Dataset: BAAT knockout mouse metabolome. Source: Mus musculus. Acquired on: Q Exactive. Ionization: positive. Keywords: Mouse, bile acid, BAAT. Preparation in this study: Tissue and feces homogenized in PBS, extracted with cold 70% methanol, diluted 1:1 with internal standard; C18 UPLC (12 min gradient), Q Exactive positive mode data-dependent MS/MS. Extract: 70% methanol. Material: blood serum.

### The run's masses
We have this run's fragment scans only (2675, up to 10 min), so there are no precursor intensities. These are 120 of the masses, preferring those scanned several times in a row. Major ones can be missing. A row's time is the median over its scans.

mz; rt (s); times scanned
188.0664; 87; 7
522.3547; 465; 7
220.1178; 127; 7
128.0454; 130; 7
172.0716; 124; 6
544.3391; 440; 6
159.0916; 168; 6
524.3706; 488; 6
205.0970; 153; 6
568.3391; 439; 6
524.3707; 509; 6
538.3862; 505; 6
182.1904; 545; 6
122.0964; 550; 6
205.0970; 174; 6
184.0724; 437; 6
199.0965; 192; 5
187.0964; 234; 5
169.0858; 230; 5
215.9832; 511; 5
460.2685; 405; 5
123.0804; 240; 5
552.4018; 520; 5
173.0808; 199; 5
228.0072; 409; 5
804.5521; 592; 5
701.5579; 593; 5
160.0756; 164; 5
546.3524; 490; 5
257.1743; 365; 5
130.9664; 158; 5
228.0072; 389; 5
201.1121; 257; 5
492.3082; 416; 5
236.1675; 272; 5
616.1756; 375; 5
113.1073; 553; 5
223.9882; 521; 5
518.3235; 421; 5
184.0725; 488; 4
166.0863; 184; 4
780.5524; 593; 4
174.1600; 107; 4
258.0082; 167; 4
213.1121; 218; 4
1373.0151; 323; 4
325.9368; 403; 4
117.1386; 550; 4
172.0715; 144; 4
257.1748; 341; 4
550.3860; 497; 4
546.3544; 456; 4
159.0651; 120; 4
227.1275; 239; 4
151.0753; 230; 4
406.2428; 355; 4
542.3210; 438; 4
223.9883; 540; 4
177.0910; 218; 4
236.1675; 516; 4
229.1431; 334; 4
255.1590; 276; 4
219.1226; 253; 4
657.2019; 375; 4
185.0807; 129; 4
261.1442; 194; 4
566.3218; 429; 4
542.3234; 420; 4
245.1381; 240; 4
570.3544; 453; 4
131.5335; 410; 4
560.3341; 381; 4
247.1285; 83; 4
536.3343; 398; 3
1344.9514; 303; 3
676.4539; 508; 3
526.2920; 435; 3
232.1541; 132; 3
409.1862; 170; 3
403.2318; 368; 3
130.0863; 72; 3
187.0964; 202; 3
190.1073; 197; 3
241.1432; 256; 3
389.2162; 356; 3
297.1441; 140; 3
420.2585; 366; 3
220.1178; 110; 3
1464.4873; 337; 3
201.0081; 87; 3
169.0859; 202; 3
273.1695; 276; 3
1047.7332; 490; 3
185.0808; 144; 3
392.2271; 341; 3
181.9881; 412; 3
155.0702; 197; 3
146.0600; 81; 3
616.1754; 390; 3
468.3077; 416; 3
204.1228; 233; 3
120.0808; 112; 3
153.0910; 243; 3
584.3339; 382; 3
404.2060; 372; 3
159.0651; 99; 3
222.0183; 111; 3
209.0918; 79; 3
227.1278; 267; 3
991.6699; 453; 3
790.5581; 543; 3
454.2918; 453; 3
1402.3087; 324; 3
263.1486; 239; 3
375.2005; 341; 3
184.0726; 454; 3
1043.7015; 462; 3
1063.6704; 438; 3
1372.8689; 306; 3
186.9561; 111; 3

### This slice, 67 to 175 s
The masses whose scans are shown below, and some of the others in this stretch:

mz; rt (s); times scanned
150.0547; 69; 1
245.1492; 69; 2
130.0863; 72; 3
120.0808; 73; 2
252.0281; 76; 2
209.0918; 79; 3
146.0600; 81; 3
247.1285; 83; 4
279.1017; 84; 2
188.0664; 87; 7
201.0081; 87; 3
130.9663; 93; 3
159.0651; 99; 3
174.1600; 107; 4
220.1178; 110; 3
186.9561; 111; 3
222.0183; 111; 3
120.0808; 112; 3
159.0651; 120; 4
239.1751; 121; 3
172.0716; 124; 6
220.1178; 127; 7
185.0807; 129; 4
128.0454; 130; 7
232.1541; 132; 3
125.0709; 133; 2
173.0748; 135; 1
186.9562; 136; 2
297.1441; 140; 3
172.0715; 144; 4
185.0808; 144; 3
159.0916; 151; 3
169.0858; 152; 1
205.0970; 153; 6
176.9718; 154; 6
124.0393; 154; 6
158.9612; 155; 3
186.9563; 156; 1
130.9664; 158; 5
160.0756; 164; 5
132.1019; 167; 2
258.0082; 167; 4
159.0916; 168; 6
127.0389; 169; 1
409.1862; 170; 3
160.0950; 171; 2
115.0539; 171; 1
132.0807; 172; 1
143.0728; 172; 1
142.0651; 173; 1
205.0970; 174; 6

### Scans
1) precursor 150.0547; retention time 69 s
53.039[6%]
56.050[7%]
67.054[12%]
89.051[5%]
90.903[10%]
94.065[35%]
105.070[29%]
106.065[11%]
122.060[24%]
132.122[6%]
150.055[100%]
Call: Composition C8H8NO2+; not identified further. Estimated probability 1.00. Class: Pyridines and derivatives. May be an in-source fragment.
Peaks:
- 150.055 = C8H8NO2+ precursor
- 122.060 = C7H8NO+ loss of CO
- 106.065 = C7H8N+ loss of CO2
- 94.065 = C6H8N+ loss of C2O2
- 67.054 = C5H7+ loss of C3HNO2
- 53.039 = C4H5+ loss of C4H3NO2

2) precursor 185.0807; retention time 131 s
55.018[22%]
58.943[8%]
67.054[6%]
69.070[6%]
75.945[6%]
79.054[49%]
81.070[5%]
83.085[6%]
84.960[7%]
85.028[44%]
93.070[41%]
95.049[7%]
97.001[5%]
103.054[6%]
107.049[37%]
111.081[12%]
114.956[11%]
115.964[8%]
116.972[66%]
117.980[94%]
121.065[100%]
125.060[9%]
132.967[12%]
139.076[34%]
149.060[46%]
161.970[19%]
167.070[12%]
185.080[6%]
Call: Composition C9H13O4+; not identified further. Estimated probability 0.98.
Peaks:
- 185.080 = C9H13O4+ precursor
- 167.070 = C9H11O3+ loss of H2O
- 149.060 = C9H9O2+ loss of 2 H2O
- 139.076 = C8H11O2+ loss of CH2O2
- 125.060 = C7H9O2+ loss of C2H4O2
- 121.065 = C8H9O+ loss of CH2O2 + H2O
- 111.081 = C7H11O+ loss of C2H2O3
- 107.049 = C7H7O+ loss of C2H6O3
- 103.054 = C8H7+
- 95.049 = C6H7O+ loss of C3H6O3
- 93.070 = C7H9+ loss of C2H4O4
- 85.028 = C4H5O2+ loss of C5H8O2
- 83.085 = C6H11+ loss of C3H2O4
- 81.070 = C6H9+ loss of C3H4O4
- 79.054 = C6H7+ loss of C3H6O4
- 69.070 = C5H9+ loss of C4H4O4
- 67.054 = C5H7+ loss of C4H6O4
- 55.018 = C3H3O+ loss of C6H10O3

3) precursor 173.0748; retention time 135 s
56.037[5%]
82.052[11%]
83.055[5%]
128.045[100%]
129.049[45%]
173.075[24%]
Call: C6H9N3O3, seen as [M+H]+; assigned to Metronidazole, Cc1ncc([N+](=O)[O-])n1CCO. Estimated probability 0.93. Class: Azoles. The selected precursor is its M+1 isotope peak.

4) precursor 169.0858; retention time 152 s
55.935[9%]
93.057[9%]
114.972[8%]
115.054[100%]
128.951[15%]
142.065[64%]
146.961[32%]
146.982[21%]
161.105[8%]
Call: Composition C9H13O3+; not identified further. Some main peaks are unassigned, so the spectrum may be mixed.

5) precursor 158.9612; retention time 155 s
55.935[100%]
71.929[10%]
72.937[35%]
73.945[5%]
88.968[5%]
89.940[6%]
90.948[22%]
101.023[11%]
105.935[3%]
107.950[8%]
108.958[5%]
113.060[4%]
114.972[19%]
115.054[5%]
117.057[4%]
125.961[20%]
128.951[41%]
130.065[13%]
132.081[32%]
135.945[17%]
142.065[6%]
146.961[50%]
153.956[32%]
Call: Likely inorganic or metal-containing ion. Estimated probability 0.80.

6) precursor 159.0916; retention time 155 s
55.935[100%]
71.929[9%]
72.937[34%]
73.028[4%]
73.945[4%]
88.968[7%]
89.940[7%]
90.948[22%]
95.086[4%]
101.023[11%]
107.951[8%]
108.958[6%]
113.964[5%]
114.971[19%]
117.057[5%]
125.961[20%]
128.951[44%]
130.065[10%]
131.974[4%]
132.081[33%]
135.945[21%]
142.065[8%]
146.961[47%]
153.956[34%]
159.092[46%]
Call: Likely inorganic or metal-containing ion. Estimated probability 0.80.

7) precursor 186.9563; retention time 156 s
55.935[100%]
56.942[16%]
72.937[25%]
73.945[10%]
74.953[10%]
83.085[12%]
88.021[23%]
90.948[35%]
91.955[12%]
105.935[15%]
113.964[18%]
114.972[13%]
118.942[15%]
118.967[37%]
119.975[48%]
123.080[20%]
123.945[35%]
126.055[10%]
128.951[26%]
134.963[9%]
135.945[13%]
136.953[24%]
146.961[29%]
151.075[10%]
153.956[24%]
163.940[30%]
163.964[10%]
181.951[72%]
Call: Likely inorganic or metal-containing ion. Estimated probability 0.80.

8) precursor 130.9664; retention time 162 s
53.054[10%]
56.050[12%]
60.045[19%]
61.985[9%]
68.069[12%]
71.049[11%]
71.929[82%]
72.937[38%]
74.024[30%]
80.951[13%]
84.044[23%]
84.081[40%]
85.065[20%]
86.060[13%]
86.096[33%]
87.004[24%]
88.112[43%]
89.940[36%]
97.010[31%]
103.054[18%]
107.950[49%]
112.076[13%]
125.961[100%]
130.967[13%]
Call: Probably not a sample metabolite as such: iron adduct ion, FeC2H5NO2+. Estimated probability 0.97.

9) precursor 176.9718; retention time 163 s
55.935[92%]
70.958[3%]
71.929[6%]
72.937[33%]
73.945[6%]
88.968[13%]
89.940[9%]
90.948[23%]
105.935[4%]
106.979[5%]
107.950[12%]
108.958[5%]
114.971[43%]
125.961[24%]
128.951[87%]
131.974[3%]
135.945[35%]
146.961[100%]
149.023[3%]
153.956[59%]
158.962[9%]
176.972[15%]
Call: Likely inorganic or metal-containing ion. Estimated probability 0.80.

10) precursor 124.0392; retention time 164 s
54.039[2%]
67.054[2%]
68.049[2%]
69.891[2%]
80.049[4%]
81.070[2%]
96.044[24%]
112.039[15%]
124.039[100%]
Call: Likely formula C6H5NO2 ([M+H]+, ion C6H6NO2+). Estimated probability 0.78.
Peaks:
- 124.039 = C6H6NO2+ precursor
- 96.044 = C5H6NO+ loss of CO
- 80.049 = C5H6N+ loss of CO2
- 68.049 = C4H6N+ loss of C2O2

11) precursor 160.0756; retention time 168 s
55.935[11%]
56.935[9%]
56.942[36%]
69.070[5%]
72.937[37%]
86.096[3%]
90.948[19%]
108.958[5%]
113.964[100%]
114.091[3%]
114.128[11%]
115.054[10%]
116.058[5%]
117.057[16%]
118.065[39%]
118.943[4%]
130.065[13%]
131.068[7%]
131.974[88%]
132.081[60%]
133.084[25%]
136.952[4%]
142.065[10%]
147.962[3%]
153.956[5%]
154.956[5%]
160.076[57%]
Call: [M+H]+ of C10H9NO, probably Indole-3-acetaldehyde, O=CCc1c[nH]c2ccccc12. Some main peaks are unassigned, so the spectrum may be mixed.

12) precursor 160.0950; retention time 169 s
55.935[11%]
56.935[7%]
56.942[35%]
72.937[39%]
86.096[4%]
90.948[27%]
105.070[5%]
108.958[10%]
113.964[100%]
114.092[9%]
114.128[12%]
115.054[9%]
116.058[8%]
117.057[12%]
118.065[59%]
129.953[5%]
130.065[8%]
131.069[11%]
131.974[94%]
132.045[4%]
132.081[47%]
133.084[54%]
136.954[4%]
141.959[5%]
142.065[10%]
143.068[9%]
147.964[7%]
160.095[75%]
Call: Ion formula probably C10H11N2+. The selected precursor is its M+1 isotope peak.

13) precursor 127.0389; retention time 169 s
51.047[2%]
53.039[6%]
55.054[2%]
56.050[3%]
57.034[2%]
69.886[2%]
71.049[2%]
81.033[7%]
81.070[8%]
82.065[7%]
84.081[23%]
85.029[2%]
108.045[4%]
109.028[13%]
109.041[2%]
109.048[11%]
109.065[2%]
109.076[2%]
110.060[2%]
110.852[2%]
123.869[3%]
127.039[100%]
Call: Losses from the precursor: H2O to 109.028, CH2O2 to 81.033, C2H2O3 to 53.039. Fragments with one fitting formula: 109.028 C6H5O2+, 85.029 C4H5O2+, 81.033 C5H5O+, 71.049 C4H7O+, 57.034 C3H5O+, 55.054 C4H7+, 53.039 C4H5+. Formula: undetermined. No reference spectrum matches.

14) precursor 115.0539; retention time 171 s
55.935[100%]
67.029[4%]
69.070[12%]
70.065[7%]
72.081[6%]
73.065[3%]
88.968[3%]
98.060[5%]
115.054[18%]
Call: Ion formula probably C9H7+. May be an in-source fragment. Some main peaks are unassigned, so the spectrum may be mixed.

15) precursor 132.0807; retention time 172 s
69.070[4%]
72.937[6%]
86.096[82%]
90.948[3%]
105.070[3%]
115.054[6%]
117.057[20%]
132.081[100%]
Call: Ion formula probably C9H10N+. May be an in-source fragment.

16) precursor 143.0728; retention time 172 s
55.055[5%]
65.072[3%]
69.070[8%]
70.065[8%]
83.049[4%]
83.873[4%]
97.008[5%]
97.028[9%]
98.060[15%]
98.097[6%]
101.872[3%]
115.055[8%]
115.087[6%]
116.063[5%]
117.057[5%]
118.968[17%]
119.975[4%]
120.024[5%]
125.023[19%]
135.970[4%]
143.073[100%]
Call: Losses from the precursor: HCN to 116.063. Fragments with one fitting formula: 115.055 C9H7+. Formula: undetermined. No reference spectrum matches.

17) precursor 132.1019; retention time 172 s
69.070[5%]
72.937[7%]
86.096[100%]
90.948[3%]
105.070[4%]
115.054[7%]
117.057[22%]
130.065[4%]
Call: Tentatively Isoleucine, CCC(C)C(N)C(=O)O or a related isomer (C6H13NO2, [M+H]+). Estimated probability 0.63. Class: Carboxylic acids and derivatives.
Peaks:
- 86.096 = C5H12N+ loss of CH2O2
- 69.070 = C5H9+ loss of CH5NO2

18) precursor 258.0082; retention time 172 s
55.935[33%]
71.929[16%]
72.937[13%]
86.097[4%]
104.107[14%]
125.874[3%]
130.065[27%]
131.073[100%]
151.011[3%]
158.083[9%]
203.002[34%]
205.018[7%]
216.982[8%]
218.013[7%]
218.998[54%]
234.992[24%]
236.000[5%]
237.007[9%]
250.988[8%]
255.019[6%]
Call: Probably not a sample metabolite as such: iron adduct ion, FeC11H10N2O2+. Estimated probability 0.83.

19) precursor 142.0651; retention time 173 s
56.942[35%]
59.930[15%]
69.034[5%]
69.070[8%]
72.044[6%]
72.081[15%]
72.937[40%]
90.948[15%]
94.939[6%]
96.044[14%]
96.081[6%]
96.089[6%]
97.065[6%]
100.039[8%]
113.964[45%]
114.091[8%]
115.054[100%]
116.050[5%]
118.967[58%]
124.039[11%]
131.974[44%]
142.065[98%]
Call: Composition C10H8N+; not identified further. A better scan would help confirm this. Some main peaks are unassigned, so the spectrum may be mixed.

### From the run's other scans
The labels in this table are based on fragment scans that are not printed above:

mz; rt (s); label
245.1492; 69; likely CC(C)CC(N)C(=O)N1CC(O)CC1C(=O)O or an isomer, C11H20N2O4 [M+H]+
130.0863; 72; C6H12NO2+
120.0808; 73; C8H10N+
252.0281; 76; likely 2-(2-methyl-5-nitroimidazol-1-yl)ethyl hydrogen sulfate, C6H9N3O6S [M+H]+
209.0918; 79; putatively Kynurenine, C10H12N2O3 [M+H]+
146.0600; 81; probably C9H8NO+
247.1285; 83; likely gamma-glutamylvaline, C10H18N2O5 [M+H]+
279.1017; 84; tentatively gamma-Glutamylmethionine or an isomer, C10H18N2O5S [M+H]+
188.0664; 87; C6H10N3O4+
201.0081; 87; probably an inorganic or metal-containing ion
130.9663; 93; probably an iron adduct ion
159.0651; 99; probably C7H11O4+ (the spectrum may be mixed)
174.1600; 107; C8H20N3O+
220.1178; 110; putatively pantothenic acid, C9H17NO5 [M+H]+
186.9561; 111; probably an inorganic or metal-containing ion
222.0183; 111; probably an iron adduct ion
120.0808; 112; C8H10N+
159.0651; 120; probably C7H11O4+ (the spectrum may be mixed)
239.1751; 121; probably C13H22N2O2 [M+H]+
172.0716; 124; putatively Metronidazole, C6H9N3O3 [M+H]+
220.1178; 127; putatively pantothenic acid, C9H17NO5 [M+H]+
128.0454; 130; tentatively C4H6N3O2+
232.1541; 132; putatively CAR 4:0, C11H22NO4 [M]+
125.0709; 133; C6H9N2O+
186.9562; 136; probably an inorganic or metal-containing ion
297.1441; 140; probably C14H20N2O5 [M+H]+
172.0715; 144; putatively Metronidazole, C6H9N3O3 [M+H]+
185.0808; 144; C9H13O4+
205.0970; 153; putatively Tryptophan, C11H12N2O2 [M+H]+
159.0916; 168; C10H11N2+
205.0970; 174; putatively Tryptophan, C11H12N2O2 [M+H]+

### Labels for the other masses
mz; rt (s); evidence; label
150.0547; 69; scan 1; C8H8NO2+
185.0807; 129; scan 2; C9H13O4+
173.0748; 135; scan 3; perhaps an isotope peak of C6H10N3O3+
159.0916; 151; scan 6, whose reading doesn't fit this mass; unassigned
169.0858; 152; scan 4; probably C9H13O3+ (the spectrum may be mixed)
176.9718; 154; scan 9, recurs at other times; probably an inorganic or metal-containing ion (perhaps background, or a peak's tail)
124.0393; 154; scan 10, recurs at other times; probably C6H5NO2 [M+H]+ (perhaps background, or a peak's tail)
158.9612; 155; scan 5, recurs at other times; probably an inorganic or metal-containing ion (perhaps background, or a peak's tail)
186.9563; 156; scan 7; probably an inorganic or metal-containing ion
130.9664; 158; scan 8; probably an iron adduct ion
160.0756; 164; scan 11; likely Indole-3-acetaldehyde, C10H9NO [M+H]+ (the spectrum may be mixed)
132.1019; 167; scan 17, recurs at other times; tentatively Isoleucine or an isomer, C6H13NO2 [M+H]+ (perhaps background, or a peak's tail)
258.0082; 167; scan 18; probably an iron adduct ion
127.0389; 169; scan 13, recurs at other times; unassigned (perhaps background, or a peak's tail)
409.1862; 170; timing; probably [2M+H]+ of the molecule that gives 205.0970 (putatively Tryptophan)
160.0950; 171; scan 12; perhaps an isotope peak of C10H11N2+
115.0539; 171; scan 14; tentatively C9H7+ (the spectrum may be mixed)
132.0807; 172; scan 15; tentatively C9H10N+
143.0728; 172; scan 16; unassigned
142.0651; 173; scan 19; probably C10H8N+ (the spectrum may be mixed)

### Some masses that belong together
- At 174 s, 2 masses probably come from one molecule, putatively Tryptophan (C11H12N2O2): 205.0970 [M+H]+ and 409.1862 [2M+H]+.